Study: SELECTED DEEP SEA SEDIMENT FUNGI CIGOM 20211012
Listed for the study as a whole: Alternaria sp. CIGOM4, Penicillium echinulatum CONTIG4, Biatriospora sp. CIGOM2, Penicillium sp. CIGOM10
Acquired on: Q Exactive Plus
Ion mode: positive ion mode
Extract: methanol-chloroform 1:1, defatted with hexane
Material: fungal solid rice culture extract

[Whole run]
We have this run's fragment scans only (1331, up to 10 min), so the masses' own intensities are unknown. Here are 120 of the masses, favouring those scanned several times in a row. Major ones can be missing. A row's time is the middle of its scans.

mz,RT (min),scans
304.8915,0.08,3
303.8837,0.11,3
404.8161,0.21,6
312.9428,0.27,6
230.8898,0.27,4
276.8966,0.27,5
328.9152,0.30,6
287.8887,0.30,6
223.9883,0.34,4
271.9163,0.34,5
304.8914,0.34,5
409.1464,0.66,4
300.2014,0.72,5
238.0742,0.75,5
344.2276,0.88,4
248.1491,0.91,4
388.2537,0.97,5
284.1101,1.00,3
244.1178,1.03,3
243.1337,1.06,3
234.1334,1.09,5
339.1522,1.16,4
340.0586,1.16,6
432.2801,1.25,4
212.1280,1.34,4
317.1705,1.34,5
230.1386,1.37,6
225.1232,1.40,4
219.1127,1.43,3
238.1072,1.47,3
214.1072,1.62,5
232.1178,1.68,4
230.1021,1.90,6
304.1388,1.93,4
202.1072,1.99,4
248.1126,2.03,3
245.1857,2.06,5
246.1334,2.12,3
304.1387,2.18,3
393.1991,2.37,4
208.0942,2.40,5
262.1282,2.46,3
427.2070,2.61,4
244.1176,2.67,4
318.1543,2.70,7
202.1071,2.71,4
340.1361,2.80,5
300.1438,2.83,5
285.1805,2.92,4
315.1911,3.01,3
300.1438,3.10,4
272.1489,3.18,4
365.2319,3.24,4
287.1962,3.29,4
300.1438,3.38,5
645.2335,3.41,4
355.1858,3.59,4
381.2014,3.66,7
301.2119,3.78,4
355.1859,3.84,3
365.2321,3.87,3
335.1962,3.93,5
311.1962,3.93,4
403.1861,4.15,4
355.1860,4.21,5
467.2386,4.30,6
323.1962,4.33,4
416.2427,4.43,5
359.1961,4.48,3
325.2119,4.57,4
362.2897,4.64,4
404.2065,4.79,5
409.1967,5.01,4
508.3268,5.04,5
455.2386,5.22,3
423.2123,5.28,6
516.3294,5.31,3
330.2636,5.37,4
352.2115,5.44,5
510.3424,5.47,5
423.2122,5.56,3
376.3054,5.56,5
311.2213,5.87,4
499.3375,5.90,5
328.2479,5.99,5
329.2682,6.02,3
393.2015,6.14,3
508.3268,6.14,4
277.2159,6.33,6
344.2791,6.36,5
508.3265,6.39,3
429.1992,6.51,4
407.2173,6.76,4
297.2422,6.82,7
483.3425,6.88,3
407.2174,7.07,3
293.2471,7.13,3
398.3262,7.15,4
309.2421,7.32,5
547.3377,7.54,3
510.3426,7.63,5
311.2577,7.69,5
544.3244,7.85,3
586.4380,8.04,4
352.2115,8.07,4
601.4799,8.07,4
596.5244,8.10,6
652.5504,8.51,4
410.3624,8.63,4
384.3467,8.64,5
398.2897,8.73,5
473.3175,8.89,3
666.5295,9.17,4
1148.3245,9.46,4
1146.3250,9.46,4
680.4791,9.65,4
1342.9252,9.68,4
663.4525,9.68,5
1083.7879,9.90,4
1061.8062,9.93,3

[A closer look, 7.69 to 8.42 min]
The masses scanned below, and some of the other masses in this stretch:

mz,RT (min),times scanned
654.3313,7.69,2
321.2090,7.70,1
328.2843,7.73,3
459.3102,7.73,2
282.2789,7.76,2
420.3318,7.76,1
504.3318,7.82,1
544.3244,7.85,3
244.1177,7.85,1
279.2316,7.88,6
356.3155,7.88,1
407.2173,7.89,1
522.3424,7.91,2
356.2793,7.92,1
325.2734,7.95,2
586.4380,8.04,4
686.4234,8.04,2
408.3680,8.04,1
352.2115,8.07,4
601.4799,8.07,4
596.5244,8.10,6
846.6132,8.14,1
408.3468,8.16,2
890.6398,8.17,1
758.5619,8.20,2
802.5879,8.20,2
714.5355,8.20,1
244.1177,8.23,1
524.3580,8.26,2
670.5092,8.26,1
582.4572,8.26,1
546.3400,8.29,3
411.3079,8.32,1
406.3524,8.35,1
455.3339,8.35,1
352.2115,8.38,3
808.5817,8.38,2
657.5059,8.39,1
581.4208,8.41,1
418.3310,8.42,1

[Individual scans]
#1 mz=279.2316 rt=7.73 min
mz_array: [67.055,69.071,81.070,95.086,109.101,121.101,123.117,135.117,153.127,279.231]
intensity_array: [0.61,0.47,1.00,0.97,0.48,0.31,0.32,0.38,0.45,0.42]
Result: The ion is C18H31O2+. Class: Fatty Acyls.

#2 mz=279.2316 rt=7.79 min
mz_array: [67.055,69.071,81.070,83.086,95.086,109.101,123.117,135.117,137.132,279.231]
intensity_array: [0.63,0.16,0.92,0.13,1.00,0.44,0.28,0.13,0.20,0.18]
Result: The ion is C18H31O2+. Class: Fatty Acyls.

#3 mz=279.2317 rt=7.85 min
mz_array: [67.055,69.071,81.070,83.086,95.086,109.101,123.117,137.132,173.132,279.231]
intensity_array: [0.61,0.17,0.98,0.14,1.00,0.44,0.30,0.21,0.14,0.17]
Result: The ion is C18H31O2+. Class: Fatty Acyls.

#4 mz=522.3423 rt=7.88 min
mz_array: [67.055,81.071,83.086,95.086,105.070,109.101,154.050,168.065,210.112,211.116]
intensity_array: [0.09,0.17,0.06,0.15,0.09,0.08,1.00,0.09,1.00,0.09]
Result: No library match. Formula: undetermined. By mass alone: 168.065 C8H10NO3+, 154.050 C7H8NO3+, 109.101 C8H13+, 105.070 C8H9+, 95.086 C7H11+.

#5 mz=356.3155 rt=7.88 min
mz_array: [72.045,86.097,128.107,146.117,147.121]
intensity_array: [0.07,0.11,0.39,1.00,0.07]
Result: C21H42NO3+; most likely C21H41NO3 as [M+H]+. No structure assigned. Class: Fatty Acyls.
Structure candidates for C21H41NO3 [M+H]+, most likely first:
  CCCCCCCCCCCCCC(=O)OCCCCCNC(C)=O (in silico) (0.18)
  not listed (0.82)

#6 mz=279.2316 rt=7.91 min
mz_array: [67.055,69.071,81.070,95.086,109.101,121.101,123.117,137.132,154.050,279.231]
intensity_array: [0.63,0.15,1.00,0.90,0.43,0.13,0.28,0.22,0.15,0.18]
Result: The ion is C18H31O2+. Class: Fatty Acyls.

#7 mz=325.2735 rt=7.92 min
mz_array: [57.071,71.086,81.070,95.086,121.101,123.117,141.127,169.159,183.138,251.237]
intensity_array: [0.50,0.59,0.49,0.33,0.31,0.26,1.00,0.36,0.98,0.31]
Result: C20H37O3+; most likely C20H36O3 as [M+H]+. No structure assigned.

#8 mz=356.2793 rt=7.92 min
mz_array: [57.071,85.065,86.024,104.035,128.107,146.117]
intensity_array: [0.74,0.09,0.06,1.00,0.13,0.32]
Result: The ion is C20H38NO4+.

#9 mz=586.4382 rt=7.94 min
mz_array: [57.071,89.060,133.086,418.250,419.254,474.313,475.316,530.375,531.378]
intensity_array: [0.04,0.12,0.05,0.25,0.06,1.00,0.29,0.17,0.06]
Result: C36H61NO3P+; most likely C36H60NO3P as [M+H]+. No structure assigned.

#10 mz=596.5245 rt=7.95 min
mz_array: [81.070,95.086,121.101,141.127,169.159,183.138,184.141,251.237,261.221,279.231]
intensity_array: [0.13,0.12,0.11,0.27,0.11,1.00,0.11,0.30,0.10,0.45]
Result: Best ion formula, uncertain: C36H70NO5+.

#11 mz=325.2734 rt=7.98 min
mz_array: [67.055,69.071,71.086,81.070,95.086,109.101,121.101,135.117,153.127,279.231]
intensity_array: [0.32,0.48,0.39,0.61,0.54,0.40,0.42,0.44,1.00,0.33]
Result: C20H37O3+; most likely C20H36O3 as [M+H]+. No structure assigned. Class: Fatty Acyls.

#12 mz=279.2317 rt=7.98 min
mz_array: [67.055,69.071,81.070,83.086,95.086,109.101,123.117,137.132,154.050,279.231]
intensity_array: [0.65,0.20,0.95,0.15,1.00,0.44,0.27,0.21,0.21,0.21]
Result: The ion is C18H31O2+. Class: Fatty Acyls.

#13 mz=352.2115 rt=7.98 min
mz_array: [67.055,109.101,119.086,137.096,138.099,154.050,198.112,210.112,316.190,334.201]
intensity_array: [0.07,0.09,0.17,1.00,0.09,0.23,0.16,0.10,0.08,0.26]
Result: C19H30NO5+; most likely C19H29NO5 as [M+H]+. No structure assigned.

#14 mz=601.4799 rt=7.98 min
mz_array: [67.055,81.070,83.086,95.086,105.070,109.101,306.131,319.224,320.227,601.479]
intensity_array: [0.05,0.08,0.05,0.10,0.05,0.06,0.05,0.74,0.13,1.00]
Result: Best ion formula, uncertain: C36H66NaO5+.

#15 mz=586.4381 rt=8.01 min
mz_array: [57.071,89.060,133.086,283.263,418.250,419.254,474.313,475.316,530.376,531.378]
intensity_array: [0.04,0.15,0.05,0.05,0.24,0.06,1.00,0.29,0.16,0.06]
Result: C36H61NO3P+; most likely C36H60NO3P as [M+H]+. No structure assigned.

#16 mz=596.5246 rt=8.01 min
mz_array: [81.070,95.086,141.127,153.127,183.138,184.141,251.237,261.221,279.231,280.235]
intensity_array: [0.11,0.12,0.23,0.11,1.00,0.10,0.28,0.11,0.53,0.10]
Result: Best ion formula, uncertain: C36H70NO5+.

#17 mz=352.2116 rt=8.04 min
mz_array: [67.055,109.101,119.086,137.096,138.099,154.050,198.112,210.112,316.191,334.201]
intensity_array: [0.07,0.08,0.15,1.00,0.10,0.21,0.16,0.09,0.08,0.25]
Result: C19H30NO5+; most likely C19H29NO5 as [M+H]+. No structure assigned.

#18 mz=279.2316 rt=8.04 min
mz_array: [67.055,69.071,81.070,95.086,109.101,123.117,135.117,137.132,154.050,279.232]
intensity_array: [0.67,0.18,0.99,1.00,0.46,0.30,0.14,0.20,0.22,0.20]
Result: The ion is C18H31O2+. Class: Fatty Acyls.

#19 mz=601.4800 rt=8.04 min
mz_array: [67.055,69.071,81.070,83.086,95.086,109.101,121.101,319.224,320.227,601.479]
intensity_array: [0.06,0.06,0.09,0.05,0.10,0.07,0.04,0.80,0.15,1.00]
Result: Best ion formula, uncertain: C36H66NaO5+.

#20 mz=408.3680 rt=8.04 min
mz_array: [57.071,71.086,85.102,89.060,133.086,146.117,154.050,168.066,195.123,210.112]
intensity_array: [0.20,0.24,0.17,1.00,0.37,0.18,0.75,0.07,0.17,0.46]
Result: C22H50NO5+; most likely C22H46O5 as [M+NH4]+. No structure assigned.
Structure candidates for C22H46O5 [M+NH4]+, most likely first:
  2-[2-[2-(2-tetradecoxyethoxy)ethoxy]ethoxy]ethanol, CCCCCCCCCCCCCCOCCOCCOCCOCCO (0.44)
  not listed (0.56)

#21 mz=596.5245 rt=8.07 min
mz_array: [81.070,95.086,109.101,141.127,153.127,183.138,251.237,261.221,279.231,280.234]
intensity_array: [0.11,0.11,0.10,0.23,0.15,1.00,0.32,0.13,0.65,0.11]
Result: Best ion formula, uncertain: C36H70NO5+.

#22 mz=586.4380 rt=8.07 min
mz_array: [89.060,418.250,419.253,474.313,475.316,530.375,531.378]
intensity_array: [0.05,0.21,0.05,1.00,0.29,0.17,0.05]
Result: C36H61NO3P+; most likely C36H60NO3P as [M+H]+. No structure assigned.

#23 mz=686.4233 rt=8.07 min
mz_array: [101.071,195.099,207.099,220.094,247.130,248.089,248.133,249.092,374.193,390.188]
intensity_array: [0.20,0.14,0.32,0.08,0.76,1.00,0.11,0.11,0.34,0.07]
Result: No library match. Formula: undetermined. By mass alone: 101.071 C4H9N2O+.

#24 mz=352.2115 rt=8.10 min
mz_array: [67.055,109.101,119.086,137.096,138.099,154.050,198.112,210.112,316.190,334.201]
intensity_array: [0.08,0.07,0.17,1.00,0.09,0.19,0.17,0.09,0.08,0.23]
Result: C19H30NO5+; most likely C19H29NO5 as [M+H]+. No structure assigned.

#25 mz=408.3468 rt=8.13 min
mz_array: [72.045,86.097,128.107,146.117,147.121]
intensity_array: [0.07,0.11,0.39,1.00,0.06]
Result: C25H46NO3+; most likely C25H45NO3 as [M+H]+. No structure assigned. Class: Fatty Acyls.
Structure candidates for C25H45NO3 [M+H]+, most likely first:
  CCCCCC=CCC=CCCCCCCCC(=O)OCCCCCNC(C)=O (in silico) (0.11)
  not listed (0.89)

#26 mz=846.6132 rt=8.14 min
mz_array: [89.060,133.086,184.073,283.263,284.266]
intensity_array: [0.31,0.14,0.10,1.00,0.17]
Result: Best ion formula, uncertain: C42H88NO15+.

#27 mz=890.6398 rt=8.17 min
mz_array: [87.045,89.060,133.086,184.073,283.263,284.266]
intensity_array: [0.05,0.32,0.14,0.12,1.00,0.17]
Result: Best ion formula, uncertain: C44H92NO16+.

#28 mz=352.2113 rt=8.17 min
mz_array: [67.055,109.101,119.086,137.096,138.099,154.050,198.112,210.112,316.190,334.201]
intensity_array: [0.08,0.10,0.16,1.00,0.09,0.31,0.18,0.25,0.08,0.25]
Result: C19H30NO5+; most likely C19H29NO5 as [M+H]+. No structure assigned.

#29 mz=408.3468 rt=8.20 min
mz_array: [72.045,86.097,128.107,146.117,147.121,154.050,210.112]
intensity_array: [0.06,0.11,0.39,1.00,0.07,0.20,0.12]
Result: C25H46NO3+; most likely C25H45NO3 as [M+H]+. No structure assigned. Class: Fatty Acyls.
Structure candidates for C25H45NO3 [M+H]+, most likely first:
  CCCCCC=CCC=CCCCCCCCC(=O)OCCCCCNC(C)=O (in silico) (0.11)
  not listed (0.89)

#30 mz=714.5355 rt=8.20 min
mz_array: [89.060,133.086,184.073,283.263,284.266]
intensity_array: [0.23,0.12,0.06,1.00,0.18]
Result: Likely CCCCCCCCCCCCCCCC(=O)OCCOCCOCCOCCOCCOCCOCCOCCOCCOCCO or a close isomer (C36H72O12, [M+NH4]+). Class: Fatty Acyls.

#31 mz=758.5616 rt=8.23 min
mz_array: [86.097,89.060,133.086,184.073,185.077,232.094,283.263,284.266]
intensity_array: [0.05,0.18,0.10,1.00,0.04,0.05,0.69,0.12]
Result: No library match. Formula: undetermined. By mass alone: 133.086 C6H13O3+, 89.060 C4H9O2+.

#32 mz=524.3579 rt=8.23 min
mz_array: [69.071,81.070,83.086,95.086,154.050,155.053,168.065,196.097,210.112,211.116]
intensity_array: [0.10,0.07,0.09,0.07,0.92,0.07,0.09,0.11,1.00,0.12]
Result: Best ion formula, uncertain: C29H50NO7+.

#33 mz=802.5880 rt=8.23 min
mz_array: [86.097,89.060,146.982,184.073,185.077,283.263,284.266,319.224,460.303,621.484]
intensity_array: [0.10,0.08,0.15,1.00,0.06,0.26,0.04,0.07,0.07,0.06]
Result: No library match. Formula: undetermined. By mass alone: 89.060 C4H9O2+, 86.097 C5H12N+.

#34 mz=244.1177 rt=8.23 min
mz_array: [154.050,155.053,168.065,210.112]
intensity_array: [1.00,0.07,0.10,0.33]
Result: C11H18NO5+; most likely C11H17NO5 as [M+H]+. No structure assigned.

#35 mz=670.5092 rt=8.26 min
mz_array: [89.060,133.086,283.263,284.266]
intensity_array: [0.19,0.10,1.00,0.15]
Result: Likely CCCCCCCCCCCCCCCC(=O)OCCOCCOCCOCCOCCOCCOCCOCCOCCO or a close isomer (C34H68O11, [M+NH4]+). Class: Fatty Acyls.

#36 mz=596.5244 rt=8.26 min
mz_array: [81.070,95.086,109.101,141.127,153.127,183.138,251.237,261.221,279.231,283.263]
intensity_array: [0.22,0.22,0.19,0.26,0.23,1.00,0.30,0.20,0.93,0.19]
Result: Best ion formula, uncertain: C36H70NO5+.

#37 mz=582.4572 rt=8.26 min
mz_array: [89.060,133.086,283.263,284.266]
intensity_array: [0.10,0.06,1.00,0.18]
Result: Likely CCCCCCCCCCCCCCCC(=O)OCCOCCOCCOCCOCCOCCOCCO or a close isomer (C30H60O9, [M+NH4]+). Class: Fatty Acyls.

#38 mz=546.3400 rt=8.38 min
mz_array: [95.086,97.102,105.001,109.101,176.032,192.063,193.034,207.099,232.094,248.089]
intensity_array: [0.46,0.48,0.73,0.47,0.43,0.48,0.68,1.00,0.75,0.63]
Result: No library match. Formula: undetermined. By mass alone: 109.101 C8H13+, 97.102 C7H13+, 95.086 C7H11+.

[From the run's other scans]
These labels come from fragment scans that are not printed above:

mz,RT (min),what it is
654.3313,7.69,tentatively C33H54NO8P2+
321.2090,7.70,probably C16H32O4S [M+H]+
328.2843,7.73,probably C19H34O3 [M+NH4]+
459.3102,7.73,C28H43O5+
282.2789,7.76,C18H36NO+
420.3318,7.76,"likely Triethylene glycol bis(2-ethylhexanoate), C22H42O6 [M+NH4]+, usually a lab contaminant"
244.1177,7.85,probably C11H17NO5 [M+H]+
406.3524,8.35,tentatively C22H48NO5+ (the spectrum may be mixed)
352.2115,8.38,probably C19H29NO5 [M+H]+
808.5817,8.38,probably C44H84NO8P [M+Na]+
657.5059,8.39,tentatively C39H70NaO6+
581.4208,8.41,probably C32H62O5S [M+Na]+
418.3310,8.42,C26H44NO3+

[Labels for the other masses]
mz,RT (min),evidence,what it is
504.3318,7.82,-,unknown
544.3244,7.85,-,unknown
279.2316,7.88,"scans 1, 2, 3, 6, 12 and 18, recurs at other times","C18H31O2+ (perhaps background, or a peak's tail)"
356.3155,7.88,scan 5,probably C21H41NO3 [M+H]+
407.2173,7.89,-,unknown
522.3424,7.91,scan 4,unknown
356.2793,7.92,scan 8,C20H38NO4+
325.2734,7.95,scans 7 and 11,probably C20H36O3 [M+H]+
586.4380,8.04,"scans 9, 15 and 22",probably C36H60NO3P [M+H]+
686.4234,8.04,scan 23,unknown
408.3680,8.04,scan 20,probably C22H46O5 [M+NH4]+
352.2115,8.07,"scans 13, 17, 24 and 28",probably C19H29NO5 [M+H]+
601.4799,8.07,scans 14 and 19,tentatively C36H66NaO5+
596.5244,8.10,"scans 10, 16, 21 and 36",tentatively C36H70NO5+
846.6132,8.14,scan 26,tentatively C42H88NO15+
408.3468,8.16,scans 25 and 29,probably C25H45NO3 [M+H]+
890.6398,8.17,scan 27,tentatively C44H92NO16+
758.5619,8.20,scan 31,unknown
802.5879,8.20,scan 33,unknown
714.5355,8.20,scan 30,"likely CCCCCCCCCCCCCCCC(=O)OCCOCCOCCOCCOCCOCCOCCOCCOCCOCCO or an isomer, C36H72O12 [M+NH4]+, usually a lab contaminant"
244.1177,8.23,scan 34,probably C11H17NO5 [M+H]+
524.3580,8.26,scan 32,tentatively C29H50NO7+
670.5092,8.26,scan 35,"likely CCCCCCCCCCCCCCCC(=O)OCCOCCOCCOCCOCCOCCOCCOCCOCCO or an isomer, C34H68O11 [M+NH4]+, usually a lab contaminant"
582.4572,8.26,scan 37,"likely CCCCCCCCCCCCCCCC(=O)OCCOCCOCCOCCOCCOCCOCCO or an isomer, C30H60O9 [M+NH4]+, usually a lab contaminant"
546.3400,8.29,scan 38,unknown
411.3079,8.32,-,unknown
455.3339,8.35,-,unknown